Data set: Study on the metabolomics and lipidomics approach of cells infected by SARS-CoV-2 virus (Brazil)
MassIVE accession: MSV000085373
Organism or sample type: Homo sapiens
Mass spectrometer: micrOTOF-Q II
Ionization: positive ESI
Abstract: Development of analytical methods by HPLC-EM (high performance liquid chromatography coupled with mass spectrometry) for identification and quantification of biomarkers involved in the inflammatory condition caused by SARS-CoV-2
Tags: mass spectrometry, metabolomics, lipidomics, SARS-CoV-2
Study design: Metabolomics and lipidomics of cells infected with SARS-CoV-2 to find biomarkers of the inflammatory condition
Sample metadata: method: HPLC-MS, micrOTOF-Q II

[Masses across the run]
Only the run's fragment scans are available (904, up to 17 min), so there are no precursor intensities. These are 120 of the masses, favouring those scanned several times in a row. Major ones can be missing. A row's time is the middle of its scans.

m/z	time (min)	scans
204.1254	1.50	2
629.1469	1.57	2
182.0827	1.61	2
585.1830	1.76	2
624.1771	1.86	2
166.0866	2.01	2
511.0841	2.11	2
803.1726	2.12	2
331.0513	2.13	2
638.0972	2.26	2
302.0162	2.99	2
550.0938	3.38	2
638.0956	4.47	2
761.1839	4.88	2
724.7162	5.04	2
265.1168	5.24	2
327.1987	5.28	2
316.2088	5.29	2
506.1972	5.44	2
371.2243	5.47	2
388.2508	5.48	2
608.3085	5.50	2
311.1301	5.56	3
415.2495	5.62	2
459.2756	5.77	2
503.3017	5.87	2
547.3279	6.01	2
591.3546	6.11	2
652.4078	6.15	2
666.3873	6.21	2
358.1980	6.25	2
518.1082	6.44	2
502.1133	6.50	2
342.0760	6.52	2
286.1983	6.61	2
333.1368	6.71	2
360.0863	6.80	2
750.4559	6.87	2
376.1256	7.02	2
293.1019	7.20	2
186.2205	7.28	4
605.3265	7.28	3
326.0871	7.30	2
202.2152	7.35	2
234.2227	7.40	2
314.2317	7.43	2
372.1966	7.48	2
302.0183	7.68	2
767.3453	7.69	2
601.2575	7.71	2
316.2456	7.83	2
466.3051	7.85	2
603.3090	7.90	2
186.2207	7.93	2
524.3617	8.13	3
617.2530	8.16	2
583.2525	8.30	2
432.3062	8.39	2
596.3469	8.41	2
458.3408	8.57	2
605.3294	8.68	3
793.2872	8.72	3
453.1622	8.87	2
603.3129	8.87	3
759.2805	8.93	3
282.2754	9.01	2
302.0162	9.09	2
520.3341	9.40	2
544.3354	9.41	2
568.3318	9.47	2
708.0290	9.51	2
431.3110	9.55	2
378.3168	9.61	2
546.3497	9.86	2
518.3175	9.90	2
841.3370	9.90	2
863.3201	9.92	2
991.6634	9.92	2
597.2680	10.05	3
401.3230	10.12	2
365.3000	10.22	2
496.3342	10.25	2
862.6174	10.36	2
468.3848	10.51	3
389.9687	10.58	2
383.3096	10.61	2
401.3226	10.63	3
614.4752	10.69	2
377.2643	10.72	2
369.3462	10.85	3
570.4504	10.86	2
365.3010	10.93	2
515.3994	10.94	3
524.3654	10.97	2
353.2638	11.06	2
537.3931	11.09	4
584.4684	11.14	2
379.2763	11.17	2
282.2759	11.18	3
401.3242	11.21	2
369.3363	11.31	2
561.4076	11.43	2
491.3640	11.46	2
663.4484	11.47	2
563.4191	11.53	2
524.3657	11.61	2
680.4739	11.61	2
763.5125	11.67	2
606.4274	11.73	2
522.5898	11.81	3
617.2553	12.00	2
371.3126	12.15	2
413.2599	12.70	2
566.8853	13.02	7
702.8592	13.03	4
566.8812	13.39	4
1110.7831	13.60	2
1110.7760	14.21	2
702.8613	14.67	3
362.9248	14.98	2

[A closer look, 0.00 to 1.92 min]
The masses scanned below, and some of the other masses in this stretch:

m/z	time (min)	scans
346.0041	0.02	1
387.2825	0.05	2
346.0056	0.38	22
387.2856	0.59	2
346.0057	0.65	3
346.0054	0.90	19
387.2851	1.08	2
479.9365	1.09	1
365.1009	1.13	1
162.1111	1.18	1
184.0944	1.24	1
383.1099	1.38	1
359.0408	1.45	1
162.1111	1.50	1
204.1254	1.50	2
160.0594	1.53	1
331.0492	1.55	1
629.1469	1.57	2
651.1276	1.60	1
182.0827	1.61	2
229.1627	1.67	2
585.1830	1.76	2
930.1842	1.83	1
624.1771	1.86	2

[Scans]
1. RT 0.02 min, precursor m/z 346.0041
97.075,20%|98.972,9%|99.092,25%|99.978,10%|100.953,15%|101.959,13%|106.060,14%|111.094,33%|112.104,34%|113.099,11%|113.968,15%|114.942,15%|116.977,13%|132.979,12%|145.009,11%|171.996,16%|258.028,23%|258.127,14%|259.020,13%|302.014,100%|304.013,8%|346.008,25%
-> Mass differences fit CO2 to 302.014. By mass alone: 99.092 C5H11N2+, 97.075 C5H9N2+. Formula: undetermined. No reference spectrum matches.

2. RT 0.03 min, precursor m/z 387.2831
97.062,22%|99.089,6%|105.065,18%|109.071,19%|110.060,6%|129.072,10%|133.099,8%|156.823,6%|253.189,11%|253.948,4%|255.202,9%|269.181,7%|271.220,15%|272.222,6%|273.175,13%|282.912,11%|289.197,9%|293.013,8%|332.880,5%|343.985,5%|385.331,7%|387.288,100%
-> Tentative composition C25H39O3+. This scan alone may not settle the call. Some main peaks are unassigned, so the spectrum may be mixed.

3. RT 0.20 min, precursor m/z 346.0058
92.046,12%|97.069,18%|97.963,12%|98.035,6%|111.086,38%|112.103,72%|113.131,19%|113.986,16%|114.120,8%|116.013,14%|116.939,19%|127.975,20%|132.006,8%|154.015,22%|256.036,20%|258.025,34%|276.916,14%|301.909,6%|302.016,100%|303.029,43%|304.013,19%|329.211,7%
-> Mass differences fit CO2 to 302.016. By mass alone: 113.131 C8H17+. Formula: undetermined. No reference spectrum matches.

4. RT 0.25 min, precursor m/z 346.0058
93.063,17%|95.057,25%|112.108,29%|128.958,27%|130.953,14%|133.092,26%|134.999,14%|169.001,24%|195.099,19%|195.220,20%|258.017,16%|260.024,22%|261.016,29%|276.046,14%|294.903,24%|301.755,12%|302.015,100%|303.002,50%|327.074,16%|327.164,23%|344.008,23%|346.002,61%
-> Mass differences fit HNCO to 303.002, CO2 to 302.015. Candidate ion formulas, none certain: C12H13ClN3O3S2+, score 0.10. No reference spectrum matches.

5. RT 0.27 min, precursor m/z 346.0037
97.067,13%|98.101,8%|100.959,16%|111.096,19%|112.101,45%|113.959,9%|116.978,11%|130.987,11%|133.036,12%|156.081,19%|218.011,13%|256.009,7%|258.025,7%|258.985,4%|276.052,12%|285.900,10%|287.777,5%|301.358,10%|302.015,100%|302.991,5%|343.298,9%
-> Mass differences fit CO2 to 302.015. Formula: undetermined. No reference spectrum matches.

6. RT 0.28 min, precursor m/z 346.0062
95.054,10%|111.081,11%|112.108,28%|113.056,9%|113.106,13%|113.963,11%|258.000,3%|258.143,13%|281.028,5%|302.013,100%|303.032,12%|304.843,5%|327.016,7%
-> By mass alone: 113.106 C6H13N2+, 111.081 C7H11O+. Formula: undetermined. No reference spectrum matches.

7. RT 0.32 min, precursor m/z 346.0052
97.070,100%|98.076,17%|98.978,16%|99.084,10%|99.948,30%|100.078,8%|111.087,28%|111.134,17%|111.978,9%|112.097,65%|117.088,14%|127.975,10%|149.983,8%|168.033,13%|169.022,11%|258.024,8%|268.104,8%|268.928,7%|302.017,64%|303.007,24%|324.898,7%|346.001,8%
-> Mass differences fit CO2 to 302.017. By mass alone: 169.022 C6H5N2O4+. Formula: undetermined. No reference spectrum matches.

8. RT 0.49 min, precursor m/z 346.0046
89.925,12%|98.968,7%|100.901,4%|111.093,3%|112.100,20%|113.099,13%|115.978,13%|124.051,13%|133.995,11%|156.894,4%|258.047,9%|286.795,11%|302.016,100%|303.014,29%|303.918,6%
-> Mass differences fit CO2 to 302.016. Candidate ion formulas, none certain: C12H13ClN3O3S2+, score 0.11. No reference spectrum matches.

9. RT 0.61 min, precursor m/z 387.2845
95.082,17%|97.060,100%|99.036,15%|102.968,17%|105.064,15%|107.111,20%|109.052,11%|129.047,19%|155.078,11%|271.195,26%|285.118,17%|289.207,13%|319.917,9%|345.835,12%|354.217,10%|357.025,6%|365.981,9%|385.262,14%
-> Tentative composition C25H39O3+. This scan alone may not settle the call. Some main peaks are unassigned, so the spectrum may be mixed.

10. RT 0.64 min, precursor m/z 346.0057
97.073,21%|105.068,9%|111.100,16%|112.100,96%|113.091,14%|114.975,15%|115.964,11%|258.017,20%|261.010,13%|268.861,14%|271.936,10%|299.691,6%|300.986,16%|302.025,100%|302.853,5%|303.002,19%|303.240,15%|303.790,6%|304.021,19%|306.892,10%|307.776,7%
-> Mass differences fit HNCO to 303.002, CH3NO to 300.986. Formula: undetermined. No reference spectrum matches.

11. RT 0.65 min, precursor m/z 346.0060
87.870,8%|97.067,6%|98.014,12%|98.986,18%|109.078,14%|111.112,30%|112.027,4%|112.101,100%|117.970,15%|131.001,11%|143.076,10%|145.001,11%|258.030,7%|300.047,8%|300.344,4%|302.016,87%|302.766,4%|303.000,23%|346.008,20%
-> Mass differences fit HNCO to 303.000, CO2 to 302.016. Formula: undetermined. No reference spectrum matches.

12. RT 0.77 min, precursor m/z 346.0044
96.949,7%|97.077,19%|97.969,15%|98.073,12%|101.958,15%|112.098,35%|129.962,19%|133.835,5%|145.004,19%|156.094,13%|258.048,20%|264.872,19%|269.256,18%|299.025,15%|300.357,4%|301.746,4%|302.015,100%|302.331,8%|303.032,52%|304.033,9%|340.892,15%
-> Mass differences fit CO2 to 302.015. By mass alone: 97.077 C5H9N2+. Formula: undetermined. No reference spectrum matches.

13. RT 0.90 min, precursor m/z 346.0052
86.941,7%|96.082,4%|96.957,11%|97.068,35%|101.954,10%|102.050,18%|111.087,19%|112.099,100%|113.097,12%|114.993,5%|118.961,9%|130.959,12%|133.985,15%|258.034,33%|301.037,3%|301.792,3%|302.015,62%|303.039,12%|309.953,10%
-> Mass differences fit CO2 to 302.015. By mass alone: 113.097 C7H13O+. Formula: undetermined. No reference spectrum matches.

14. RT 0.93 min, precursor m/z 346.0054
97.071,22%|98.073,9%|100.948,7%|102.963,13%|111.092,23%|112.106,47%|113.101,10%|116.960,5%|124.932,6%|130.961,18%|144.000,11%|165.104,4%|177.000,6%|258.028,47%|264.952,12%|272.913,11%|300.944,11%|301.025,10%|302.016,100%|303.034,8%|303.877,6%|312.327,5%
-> Mass differences fit CO2 to 302.016. By mass alone: 111.092 C6H11N2+. Formula: undetermined. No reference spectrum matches.

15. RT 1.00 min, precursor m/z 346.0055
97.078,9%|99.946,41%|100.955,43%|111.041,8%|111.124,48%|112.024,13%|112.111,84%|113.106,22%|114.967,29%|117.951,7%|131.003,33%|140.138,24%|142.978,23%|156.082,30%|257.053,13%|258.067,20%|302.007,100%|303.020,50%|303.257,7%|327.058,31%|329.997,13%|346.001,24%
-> By mass alone: 113.106 C6H13N2+, 112.111 C7H14N+. Formula: undetermined. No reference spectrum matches.

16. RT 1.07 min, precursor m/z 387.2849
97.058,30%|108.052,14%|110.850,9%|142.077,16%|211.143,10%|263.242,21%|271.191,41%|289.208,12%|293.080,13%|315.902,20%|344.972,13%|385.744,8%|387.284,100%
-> Tentative composition C25H39O3+. This scan alone may not settle the call. Some main peaks are unassigned, so the spectrum may be mixed.

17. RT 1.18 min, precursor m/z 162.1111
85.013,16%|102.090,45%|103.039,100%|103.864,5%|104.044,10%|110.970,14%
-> Composition C7H16NO3+; not identified further. Confidence 1.00. Likely class: Organonitrogen compounds.
Peaks:
  103.039 = C4H7O3+ (loss of C3H9N)
  102.090 = C5H12NO+ (loss of C2H4O2)

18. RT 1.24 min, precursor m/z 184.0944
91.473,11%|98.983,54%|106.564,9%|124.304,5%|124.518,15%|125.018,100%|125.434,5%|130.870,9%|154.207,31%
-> Tentative composition C7H15NNaO3+. This ion alone may not settle the call. Some main peaks are unassigned, so the spectrum may be mixed.

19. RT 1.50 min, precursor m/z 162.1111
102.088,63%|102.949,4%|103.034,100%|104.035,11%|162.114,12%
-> Tentative composition C7H16NO3+. This scan alone may not settle the call. Some main peaks are unassigned, so the spectrum may be mixed.

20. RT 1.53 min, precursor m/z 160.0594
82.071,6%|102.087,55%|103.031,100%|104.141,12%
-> Tentative composition C6H10NO4+. Some main peaks are unassigned, so the spectrum may be mixed.

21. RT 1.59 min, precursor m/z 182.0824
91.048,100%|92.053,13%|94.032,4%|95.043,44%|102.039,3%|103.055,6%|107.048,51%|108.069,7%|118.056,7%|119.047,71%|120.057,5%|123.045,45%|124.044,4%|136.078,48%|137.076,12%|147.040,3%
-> Mass differences fit CH2O2 to 136.078. By mass alone: 123.045 C7H7O2+. Formula: undetermined. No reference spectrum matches.

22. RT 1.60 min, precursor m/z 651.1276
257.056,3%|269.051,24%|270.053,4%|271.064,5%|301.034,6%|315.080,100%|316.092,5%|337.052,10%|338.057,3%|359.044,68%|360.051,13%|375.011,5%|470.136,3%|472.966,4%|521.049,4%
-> Candidate ion formulas, none certain: C30H28NaO15+, score 0.22. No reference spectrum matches.

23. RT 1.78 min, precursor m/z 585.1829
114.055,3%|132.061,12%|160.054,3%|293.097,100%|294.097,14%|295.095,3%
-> Composition C20H33N4O16+; not identified further. Confidence 0.98. Likely class: Carboxylic acids and derivatives.
Peaks:
  293.097 = C10H17N2O8+

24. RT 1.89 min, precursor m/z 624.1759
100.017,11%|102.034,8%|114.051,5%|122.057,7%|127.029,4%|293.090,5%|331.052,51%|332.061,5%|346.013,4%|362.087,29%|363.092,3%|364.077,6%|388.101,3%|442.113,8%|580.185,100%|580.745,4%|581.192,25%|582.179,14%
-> Mass differences fit CO2 to 580.185. By mass alone: 102.034 C7H4N+. Formula: undetermined. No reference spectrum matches.

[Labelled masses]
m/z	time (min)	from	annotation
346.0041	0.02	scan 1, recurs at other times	unknown (perhaps background, or a peak's tail)
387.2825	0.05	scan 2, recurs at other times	tentatively C25H39O3+ (the spectrum may be mixed) (perhaps background, or a peak's tail)
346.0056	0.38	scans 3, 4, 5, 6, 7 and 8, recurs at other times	unknown (perhaps background, or a peak's tail)
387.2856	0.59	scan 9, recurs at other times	tentatively C25H39O3+ (the spectrum may be mixed) (perhaps background, or a peak's tail)
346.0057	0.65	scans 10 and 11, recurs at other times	unknown (perhaps background, or a peak's tail)
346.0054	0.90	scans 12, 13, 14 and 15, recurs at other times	unknown (perhaps background, or a peak's tail)
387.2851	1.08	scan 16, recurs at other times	tentatively C25H39O3+ (the spectrum may be mixed) (perhaps background, or a peak's tail)
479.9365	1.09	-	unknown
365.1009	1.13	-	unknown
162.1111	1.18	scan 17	C7H16NO3+
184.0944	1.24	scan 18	tentatively C7H15NNaO3+ (the spectrum may be mixed)
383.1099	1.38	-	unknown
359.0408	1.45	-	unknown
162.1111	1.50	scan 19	tentatively C7H16NO3+ (the spectrum may be mixed)
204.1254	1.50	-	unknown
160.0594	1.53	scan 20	tentatively C6H10NO4+ (the spectrum may be mixed)
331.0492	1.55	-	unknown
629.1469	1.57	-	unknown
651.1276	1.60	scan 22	unknown
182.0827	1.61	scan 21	unknown
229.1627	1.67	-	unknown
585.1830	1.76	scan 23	C20H33N4O16+
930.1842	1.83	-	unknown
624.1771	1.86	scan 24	unknown